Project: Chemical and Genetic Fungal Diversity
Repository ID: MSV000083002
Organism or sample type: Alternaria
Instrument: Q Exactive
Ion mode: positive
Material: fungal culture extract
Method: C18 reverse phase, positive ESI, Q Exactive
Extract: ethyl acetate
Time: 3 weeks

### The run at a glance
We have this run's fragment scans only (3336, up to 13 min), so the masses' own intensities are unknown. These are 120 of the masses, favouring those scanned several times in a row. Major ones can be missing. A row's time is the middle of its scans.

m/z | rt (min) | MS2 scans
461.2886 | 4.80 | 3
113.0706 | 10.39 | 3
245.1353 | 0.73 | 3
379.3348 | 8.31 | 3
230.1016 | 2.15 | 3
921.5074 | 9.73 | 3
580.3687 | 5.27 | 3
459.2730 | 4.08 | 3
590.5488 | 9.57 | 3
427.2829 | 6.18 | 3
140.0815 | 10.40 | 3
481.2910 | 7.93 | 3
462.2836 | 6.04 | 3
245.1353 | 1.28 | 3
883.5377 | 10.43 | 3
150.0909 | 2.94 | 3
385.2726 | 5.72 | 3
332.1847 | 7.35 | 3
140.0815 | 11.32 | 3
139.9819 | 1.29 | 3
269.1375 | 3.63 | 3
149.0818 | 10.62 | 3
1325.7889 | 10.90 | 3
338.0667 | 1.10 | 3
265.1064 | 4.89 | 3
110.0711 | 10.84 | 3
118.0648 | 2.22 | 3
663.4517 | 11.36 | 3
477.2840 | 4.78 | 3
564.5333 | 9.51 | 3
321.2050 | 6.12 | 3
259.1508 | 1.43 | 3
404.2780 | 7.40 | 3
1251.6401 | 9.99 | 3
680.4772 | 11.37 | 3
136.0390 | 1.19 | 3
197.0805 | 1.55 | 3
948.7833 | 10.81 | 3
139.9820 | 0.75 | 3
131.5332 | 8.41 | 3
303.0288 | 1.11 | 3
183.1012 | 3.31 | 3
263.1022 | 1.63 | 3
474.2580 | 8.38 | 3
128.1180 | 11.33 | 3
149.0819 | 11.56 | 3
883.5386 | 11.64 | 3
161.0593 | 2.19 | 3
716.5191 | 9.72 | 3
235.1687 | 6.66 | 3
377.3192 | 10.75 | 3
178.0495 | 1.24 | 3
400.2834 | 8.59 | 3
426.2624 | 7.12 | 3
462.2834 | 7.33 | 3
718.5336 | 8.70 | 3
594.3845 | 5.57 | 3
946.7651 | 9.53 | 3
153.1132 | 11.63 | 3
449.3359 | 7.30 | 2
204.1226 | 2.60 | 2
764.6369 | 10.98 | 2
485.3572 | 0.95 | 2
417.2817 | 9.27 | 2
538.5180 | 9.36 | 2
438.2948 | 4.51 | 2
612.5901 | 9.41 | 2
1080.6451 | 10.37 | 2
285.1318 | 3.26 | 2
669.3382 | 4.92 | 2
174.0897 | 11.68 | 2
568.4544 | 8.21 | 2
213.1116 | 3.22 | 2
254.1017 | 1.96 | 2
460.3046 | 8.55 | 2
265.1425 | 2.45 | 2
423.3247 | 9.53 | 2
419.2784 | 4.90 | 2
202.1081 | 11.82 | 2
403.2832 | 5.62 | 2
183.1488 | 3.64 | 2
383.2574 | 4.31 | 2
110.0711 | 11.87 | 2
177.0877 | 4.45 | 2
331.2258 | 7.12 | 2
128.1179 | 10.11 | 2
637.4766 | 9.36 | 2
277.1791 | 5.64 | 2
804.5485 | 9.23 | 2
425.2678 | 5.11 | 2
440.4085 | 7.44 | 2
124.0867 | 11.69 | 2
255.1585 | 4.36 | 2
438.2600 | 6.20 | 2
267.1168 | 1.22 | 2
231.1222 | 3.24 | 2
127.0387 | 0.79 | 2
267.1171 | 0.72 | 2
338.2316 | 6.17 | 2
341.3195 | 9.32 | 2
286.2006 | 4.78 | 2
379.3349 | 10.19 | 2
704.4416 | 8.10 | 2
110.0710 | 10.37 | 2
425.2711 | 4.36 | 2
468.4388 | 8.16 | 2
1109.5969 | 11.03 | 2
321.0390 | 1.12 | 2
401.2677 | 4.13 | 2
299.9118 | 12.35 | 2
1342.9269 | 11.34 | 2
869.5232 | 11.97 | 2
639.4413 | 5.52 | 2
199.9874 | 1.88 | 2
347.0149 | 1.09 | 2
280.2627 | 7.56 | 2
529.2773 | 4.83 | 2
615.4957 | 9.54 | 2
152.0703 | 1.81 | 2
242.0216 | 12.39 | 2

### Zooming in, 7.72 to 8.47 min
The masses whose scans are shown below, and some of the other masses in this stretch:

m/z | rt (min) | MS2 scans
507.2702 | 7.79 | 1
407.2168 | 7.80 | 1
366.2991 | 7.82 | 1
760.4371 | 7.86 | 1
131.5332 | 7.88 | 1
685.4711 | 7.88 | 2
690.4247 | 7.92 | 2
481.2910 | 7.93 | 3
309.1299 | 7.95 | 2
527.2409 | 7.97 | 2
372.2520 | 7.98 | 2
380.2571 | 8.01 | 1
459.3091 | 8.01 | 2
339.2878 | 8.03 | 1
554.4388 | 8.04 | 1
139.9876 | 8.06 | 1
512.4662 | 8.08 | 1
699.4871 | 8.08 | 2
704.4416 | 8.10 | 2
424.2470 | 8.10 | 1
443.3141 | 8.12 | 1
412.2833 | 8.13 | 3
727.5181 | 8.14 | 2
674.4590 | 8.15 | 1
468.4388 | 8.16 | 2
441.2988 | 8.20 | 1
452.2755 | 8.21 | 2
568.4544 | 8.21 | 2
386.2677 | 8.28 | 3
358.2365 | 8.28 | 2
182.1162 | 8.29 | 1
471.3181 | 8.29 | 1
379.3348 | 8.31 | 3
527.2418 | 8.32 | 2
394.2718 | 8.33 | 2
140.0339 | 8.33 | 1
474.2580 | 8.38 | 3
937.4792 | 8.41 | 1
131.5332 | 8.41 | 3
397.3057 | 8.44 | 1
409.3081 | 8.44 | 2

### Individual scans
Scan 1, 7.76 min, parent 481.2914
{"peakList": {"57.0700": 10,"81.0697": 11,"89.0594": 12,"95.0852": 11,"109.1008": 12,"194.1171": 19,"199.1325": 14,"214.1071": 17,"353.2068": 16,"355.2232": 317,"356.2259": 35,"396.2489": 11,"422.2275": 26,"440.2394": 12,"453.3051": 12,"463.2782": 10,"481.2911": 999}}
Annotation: Likely formula C28H42O5 ([M+Na]+, ion C28H42NaO5+). (p = 0.80).
Peak assignments: 481.2911 C28H42NaO5+ precursor; 355.2232 C21H32NaO3+; 353.2068 C21H30NaO3+; 199.1325 C11H19O3+

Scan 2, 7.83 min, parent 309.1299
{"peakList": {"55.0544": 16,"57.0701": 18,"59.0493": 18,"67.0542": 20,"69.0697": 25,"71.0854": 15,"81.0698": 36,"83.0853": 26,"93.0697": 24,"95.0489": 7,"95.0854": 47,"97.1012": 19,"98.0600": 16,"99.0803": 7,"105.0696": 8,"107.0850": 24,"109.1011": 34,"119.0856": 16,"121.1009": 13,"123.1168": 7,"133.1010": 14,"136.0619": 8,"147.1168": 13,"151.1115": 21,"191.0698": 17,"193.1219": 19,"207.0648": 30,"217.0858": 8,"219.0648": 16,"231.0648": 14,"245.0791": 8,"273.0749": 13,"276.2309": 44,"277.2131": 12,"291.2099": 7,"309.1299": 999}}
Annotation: Likely formula C14H22O6 ([M+Na]+, ion C14H22NaO6+). (p = 0.71).
Peak assignments: 309.1299 C14H22NaO6+ precursor; 217.0858 C13H13O3+; 207.0648 C11H11O4+; 193.1219 C12H17O2+; 191.0698 C11H11O3+; 151.1115 C10H15O+; 147.1168 C11H15+; 133.1010 C10H13+; 123.1168 C9H15+; 121.1009 C9H13+; 119.0856 C9H11+; 109.1011 C8H13+; 107.0850 C8H11+; 105.0696 C8H9+; 99.0803 C6H11O+; 97.1012 C7H13+; 95.0854 C7H11+; 95.0489 C6H7O+; 93.0697 C7H9+; 83.0853 C6H11+; 81.0698 C6H9+; 71.0854 C5H11+; 69.0697 C5H9+; 67.0542 C5H7+; 59.0493 C3H7O+; 57.0701 C4H9+; 55.0544 C4H7+

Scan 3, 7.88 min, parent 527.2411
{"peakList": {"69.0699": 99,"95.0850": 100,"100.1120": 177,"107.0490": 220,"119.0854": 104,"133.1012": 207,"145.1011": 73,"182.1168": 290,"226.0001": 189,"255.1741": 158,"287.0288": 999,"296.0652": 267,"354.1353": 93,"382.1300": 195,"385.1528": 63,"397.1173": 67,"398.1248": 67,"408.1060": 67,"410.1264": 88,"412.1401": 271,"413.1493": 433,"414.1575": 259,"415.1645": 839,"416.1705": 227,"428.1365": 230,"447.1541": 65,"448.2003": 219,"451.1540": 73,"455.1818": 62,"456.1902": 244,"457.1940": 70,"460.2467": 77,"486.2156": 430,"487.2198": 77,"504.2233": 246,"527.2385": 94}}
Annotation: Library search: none. Ranked ion formulas (unconfirmed): C25H39N2O8S+ 0.13. Low-mass fragments fit 145.1011 C11H13+, 133.1012 C10H13+, 119.0854 C9H11+, 107.0490 C7H7O+, 100.1120 C6H14N+, 95.0850 C7H11+, 69.0699 C5H9+.

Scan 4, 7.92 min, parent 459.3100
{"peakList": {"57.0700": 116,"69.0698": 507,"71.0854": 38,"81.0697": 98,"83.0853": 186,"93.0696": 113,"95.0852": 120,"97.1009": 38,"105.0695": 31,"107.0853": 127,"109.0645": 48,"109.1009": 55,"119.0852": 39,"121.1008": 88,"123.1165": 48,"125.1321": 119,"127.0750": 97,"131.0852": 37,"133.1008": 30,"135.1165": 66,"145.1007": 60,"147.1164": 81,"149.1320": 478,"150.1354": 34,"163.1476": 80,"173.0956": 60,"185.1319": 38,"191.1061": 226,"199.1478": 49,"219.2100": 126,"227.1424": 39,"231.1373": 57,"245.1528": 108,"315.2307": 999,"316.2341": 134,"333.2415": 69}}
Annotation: Comes out with scan 1, and together they fit one molecule, C28H42O5, as [M+Na]+ there and [M+H]+ here. Tentatively Chaxine B, CC(C)C(C)C=CC(C)C1CCC2C(=CC(=O)OC3(C)CCC(O)CC3=O)C(=O)CCC21C or a related isomer (C28H42O5, [M+H]+). (p = 0.51).
Peak assignments: 333.2415 C21H33O3+; 315.2307 C21H31O2+; 245.1528 C16H21O2+; 231.1373 C15H19O2+; 219.2100 C16H27+; 199.1478 C15H19+; 191.1061 C12H15O2+; 173.0956 C12H13O+; 163.1476 C12H19+; 149.1320 C11H17+; 147.1164 C11H15+; 145.1007 C11H13+; 135.1165 C10H15+; 127.0750 C7H11O2+; 125.1321 C9H17+; 123.1165 C9H15+; 121.1008 C9H13+; 109.1009 C8H13+; 109.0645 C7H9O+; 107.0853 C8H11+; 95.0852 C7H11+; 93.0696 C7H9+; 83.0853 C6H11+; 81.0697 C6H9+; 69.0698 C5H9+; 57.0700 C4H9+
Structure candidates for C28H42O5 [M+H]+, most likely first: Chaxine B, CC(C)C(C)C=CC(C)C1CCC2C(=CC(=O)OC3(C)CCC(O)CC3=O)C(=O)CCC21C 0.41; CC(C)C(C)C=CC(C)C1CCC2C(=CC(=O)OC3CCC(C)(O)C(=O)C3)C(=O)CCC21C 0.16; something else 0.43

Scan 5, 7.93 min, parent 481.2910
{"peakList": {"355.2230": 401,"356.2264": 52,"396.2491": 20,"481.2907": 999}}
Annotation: Comes out with scan 4, and together they fit one molecule, C28H42O5, as [M+H]+ there and [M+Na]+ here. That would make the ion C28H42NaO5+.
Peak assignments: 481.2907 C28H42NaO5+ precursor; 355.2230 C21H32NaO3+

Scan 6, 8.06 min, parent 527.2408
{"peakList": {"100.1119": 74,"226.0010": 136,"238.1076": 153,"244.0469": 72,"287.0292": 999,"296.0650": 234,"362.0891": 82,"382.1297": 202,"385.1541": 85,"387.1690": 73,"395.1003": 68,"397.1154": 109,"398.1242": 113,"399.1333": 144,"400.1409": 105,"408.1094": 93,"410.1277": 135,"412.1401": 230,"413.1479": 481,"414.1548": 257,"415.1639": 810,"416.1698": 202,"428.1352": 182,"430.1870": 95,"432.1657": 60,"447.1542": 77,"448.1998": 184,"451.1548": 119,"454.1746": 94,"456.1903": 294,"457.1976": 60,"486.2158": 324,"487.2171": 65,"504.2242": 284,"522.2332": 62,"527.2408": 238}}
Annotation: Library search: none. No confident formula. Low-mass fragments fit 100.1119 C6H14N+.

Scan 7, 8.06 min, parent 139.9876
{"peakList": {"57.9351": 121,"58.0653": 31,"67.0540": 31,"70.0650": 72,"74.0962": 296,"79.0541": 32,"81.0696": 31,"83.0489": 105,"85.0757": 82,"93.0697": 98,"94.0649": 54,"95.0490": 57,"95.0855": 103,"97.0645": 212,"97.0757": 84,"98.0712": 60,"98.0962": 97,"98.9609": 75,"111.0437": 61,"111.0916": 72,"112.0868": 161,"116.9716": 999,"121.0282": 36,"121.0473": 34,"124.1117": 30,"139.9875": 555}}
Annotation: Reads as inorganic or metal-containing ion. A better scan would help confirm this. (p = 0.78)

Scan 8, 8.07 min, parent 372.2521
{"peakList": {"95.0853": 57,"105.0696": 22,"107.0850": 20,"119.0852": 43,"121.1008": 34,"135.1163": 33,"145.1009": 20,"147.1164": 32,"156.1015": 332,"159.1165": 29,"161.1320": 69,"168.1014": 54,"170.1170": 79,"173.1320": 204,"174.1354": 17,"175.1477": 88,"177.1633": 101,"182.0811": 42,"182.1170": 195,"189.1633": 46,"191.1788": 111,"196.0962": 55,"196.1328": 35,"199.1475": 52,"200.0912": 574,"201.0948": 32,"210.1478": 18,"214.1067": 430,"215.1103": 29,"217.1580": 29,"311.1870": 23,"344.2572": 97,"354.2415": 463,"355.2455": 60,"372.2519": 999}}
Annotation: Likely formula C23H33NO3 ([M+H]+, ion C23H34NO3+). A better scan would help confirm this. (p = 0.87).
Peak assignments: 372.2519 C23H34NO3+ precursor; 354.2415 C23H32NO2+; 344.2572 C22H34NO2+; 217.1580 C15H21O+; 199.1475 C15H19+; 196.1328 C11H18NO2+; 196.0962 C10H14NO3+; 191.1788 C14H23+; 189.1633 C14H21+; 182.1170 C10H16NO2+; 182.0811 C9H12NO3+; 177.1633 C13H21+; 175.1477 C13H19+; 173.1320 C13H17+; 170.1170 C9H16NO2+; 168.1014 C9H14NO2+; 161.1320 C12H17+; 159.1165 C12H15+; 156.1015 C8H14NO2+; 147.1164 C11H15+; 135.1163 C10H15+; 121.1008 C9H13+; 119.0852 C9H11+; 95.0853 C7H11+

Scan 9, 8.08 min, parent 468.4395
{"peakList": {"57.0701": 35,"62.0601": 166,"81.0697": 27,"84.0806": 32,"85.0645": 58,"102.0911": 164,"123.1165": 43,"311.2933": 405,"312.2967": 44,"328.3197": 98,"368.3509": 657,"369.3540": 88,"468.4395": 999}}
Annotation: Likely CCCCCCCCCCCCCCCCCC(=O)OCCN1C(C)(C)CC(O)CC1(C)C or a close isomer (C29H57NO3, [M+H]+). (p = 0.71).
Peak assignments: 468.4395 C29H58NO3+ precursor; 368.3509 C23H46NO2+; 328.3197 C20H42NO2+; 311.2933 C20H39O2+; 123.1165 C9H15+; 102.0911 C5H12NO+; 85.0645 C5H9O+; 84.0806 C5H10N+; 81.0697 C6H9+; 62.0601 C2H8NO+; 57.0701 C4H9+

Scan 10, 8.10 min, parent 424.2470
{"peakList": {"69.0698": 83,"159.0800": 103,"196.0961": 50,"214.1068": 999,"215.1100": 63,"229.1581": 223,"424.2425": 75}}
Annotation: Ion formula probably C26H34NO4+. (p = 0.51).
Peak assignments: 424.2425 C26H34NO4+ precursor; 229.1581 C16H21O+; 214.1068 C10H16NO4+; 196.0961 C10H14NO3+; 159.0800 C11H11O+; 69.0698 C5H9+

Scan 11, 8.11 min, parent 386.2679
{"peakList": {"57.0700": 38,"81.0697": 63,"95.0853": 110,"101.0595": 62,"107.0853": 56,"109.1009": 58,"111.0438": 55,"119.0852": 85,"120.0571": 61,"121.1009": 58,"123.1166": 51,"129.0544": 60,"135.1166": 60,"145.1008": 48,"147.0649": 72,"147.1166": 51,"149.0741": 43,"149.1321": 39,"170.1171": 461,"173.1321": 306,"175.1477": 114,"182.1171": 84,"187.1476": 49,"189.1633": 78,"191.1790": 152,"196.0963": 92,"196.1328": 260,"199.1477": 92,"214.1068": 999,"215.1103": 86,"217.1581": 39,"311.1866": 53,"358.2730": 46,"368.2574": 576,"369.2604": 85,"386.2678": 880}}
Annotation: Likely formula C24H35NO3 ([M+H]+, ion C24H36NO3+). (p = 0.90).
Peak assignments: 386.2678 C24H36NO3+ precursor; 368.2574 C24H34NO2+; 358.2730 C23H36NO2+; 199.1477 C15H19+; 196.1328 C11H18NO2+; 196.0963 C10H14NO3+; 191.1790 C14H23+; 189.1633 C14H21+; 187.1476 C14H19+; 182.1171 C10H16NO2+; 175.1477 C13H19+; 173.1321 C13H17+; 170.1171 C9H16NO2+; 147.1166 C11H15+; 145.1008 C11H13+; 135.1166 C10H15+; 129.0544 C6H9O3+; 123.1166 C9H15+; 121.1009 C9H13+; 119.0852 C9H11+; 111.0438 C6H7O2+; 109.1009 C8H13+; 107.0853 C8H11+; 101.0595 C5H9O2+; 95.0853 C7H11+; 81.0697 C6H9+

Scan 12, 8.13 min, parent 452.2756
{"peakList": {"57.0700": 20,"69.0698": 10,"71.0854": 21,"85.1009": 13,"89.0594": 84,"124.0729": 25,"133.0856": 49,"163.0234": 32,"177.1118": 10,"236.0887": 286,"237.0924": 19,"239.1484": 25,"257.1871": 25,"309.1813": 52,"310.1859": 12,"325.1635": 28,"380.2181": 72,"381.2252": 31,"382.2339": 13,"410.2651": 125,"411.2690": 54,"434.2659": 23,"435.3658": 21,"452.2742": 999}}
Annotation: Likely formula C26H39NO4 ([M+Na]+, ion C26H39NNaO4+). (p = 0.77).
Peak assignments: 452.2742 C26H39NNaO4+ precursor; 434.2659 C26H37NNaO3+; 410.2651 C24H37NNaO3+; 382.2339 C22H33NNaO3+; 381.2252 C22H32NNaO3+•; 380.2181 C22H31NNaO3+; 309.1813 C19H26NaO2+; 257.1871 C16H26NaO+; 236.0887 C10H15NNaO4+; 163.0234 C6H6NNaO3+•; 124.0729 C5H11NNaO+; 85.1009 C6H13+; 71.0854 C5H11+; 57.0700 C4H9+

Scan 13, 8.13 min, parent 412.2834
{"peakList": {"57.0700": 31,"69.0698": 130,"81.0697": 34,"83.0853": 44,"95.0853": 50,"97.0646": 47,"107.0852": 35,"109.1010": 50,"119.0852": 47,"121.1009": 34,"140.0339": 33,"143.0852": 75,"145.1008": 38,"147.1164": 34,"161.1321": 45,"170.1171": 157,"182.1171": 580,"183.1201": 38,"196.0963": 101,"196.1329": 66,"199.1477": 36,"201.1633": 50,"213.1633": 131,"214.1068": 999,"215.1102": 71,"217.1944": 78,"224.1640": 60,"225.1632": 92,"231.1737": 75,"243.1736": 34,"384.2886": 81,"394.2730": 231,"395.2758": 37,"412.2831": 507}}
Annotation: Composition C26H38NO3+; not identified further. (p = 0.99).
Peak assignments: 412.2831 C26H38NO3+ precursor; 394.2730 C26H36NO2+; 384.2886 C25H38NO2+; 231.1737 C16H23O+; 225.1632 C17H21+; 224.1640 C13H22NO2+; 217.1944 C16H25+; 213.1633 C16H21+; 201.1633 C15H21+; 196.1329 C11H18NO2+; 196.0963 C10H14NO3+; 182.1171 C10H16NO2+; 170.1171 C9H16NO2+; 161.1321 C12H17+; 143.0852 C11H11+; 119.0852 C9H11+; 109.1010 C8H13+; 97.0646 C6H9O+; 95.0853 C7H11+; 83.0853 C6H11+; 69.0698 C5H9+

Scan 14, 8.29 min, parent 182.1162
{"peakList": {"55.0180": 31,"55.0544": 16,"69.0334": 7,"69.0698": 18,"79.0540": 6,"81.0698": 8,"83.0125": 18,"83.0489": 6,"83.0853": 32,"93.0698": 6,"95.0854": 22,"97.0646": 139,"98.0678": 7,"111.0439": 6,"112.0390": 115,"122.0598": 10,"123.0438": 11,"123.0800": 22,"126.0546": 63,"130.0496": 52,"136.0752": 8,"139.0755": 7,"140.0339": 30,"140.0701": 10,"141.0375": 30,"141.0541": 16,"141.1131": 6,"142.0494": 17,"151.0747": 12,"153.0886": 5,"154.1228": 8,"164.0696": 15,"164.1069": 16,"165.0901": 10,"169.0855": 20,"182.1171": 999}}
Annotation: Composition C10H16NO2+; not identified further. (p = 0.96).
Peak assignments: 182.1171 C10H16NO2+ precursor; 165.0901 C10H13O2+; 164.1069 C10H14NO+; 154.1228 C9H16NO+; 151.0747 C9H11O2+; 140.0701 C7H10NO2+; 139.0755 C8H11O2+; 136.0752 C8H10NO+; 126.0546 C6H8NO2+; 123.0800 C8H11O+; 123.0438 C7H7O2+; 122.0598 C7H8NO+; 112.0390 C5H6NO2+; 111.0439 C6H7O2+; 97.0646 C6H9O+; 95.0854 C7H11+; 83.0853 C6H11+; 83.0489 C5H7O+; 83.0125 C4H3O2+; 81.0698 C6H9+; 69.0698 C5H9+; 69.0334 C4H5O+; 55.0544 C4H7+; 55.0180 C3H3O+

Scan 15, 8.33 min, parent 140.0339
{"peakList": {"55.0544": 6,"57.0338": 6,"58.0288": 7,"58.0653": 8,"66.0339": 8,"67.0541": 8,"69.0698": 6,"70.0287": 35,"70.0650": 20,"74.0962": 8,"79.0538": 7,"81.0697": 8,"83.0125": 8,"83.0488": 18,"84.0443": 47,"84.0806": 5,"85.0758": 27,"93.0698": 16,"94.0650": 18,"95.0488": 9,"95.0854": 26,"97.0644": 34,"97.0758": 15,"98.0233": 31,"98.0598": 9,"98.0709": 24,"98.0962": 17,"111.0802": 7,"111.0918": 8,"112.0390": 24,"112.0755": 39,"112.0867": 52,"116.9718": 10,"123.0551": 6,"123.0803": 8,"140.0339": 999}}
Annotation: Likely formula C6H5NO3 ([M+H]+, ion C6H6NO3+).

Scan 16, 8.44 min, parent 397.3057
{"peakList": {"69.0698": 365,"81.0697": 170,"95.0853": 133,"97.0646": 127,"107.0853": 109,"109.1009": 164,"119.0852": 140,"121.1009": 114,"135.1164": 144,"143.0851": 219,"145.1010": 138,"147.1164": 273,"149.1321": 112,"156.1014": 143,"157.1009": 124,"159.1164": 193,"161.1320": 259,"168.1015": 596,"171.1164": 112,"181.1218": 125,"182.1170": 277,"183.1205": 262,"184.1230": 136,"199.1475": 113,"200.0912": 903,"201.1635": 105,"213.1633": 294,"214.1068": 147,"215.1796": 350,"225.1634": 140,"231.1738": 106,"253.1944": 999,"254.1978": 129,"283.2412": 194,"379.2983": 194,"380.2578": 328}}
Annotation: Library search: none. Ranked ion formulas (unconfirmed): C22H41N2O4+ 0.87. Top candidate: [M+H]+ of C22H40N2O4. Under C22H41N2O4+: fragment formulas: 283.2412 C21H31+, 253.1944 C19H25+, 215.1796 C16H23+, 214.1068 C10H16NO4+, 213.1633 C16H21+, 201.1635 C15H21+, 200.0912 C9H14NO4+, 199.1475 C15H19+, 182.1170 C10H16NO2+, 181.1218 C11H17O2+, 171.1164 C13H15+, 168.1015 C9H14NO2+, 161.1320 C12H17+, 159.1164 C12H15+, 157.1009 C12H13+, 156.1014 C8H14NO2+, 149.1321 C11H17+, 147.1164 C11H15+, 145.1010 C11H13+, 143.0851 C11H11+, 135.1164 C10H15+, 121.1009 C9H13+, 119.0852 C9H11+, 109.1009 C8H13+, 107.0853 C8H11+, 97.0646 C6H9O+, 95.0853 C7H11+, 81.0697 C6H9+, 69.0698 C5H9+.

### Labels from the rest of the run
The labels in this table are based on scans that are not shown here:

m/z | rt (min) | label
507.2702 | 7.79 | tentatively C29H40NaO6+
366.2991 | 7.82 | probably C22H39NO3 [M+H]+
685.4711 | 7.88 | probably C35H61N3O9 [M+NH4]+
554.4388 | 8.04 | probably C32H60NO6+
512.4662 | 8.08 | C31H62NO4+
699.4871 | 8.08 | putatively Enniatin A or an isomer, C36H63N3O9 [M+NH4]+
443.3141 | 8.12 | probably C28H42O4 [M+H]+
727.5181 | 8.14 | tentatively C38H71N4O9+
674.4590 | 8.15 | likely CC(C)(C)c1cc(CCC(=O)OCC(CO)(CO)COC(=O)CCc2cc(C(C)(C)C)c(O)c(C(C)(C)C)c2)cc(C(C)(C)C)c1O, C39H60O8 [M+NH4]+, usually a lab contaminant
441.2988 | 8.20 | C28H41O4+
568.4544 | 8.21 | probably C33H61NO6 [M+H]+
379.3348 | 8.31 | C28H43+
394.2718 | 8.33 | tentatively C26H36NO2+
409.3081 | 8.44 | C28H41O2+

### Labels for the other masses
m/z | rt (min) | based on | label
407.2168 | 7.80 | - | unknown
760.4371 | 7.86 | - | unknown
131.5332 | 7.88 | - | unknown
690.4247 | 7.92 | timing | probably [M+Na]+ of the molecule that gives 685.4711 (C35H61N3O9)
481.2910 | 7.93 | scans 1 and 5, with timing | probably [M+Na]+ of the molecule that gives 459.3091 (tentatively Chaxine B or an isomer)
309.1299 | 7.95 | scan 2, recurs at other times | probably C14H22O6 [M+Na]+ (perhaps background, or a peak's tail)
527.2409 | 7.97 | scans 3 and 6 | unknown
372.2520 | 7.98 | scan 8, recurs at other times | probably C23H33NO3 [M+H]+ (perhaps background, or a peak's tail)
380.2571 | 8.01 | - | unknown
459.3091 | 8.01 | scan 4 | tentatively Chaxine B or an isomer, C28H42O5 [M+H]+
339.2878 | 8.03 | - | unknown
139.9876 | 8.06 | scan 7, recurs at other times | probably an inorganic or metal-containing ion (perhaps background, or a peak's tail)
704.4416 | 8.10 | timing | probably [M+Na]+ of the molecule that gives 699.4871 (putatively Enniatin A or an isomer)
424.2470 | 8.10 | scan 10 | tentatively C26H34NO4+
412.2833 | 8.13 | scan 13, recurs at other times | C26H38NO3+ (perhaps background, or a peak's tail)
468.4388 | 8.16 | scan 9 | likely CCCCCCCCCCCCCCCCCC(=O)OCCN1C(C)(C)CC(O)CC1(C)C or an isomer, C29H57NO3 [M+H]+, usually a lab contaminant
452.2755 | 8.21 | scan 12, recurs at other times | probably C26H39NO4 [M+Na]+ (perhaps background, or a peak's tail)
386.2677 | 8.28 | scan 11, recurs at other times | probably C24H35NO3 [M+H]+ (perhaps background, or a peak's tail)
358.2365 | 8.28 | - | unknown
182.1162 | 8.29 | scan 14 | C10H16NO2+
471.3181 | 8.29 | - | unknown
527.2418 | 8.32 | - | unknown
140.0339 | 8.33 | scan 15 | probably C6H5NO3 [M+H]+
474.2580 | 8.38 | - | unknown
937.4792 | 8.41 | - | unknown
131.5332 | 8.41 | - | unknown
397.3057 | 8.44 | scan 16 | unknown

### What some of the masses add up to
- At 7.88 min, 2 masses probably come from one molecule, C35H61N3O9: 685.4711 [M+NH4]+ and 690.4247 [M+Na]+.
- At 8.01 min, 2 masses probably come from one molecule, tentatively Chaxine B or an isomer (C28H42O5): 459.3091 [M+H]+ and 481.2910 [M+Na]+.
- At 8.08 min, 2 masses probably come from one molecule, putatively Enniatin A or an isomer (C36H63N3O9): 699.4871 [M+NH4]+ and 704.4416 [M+Na]+.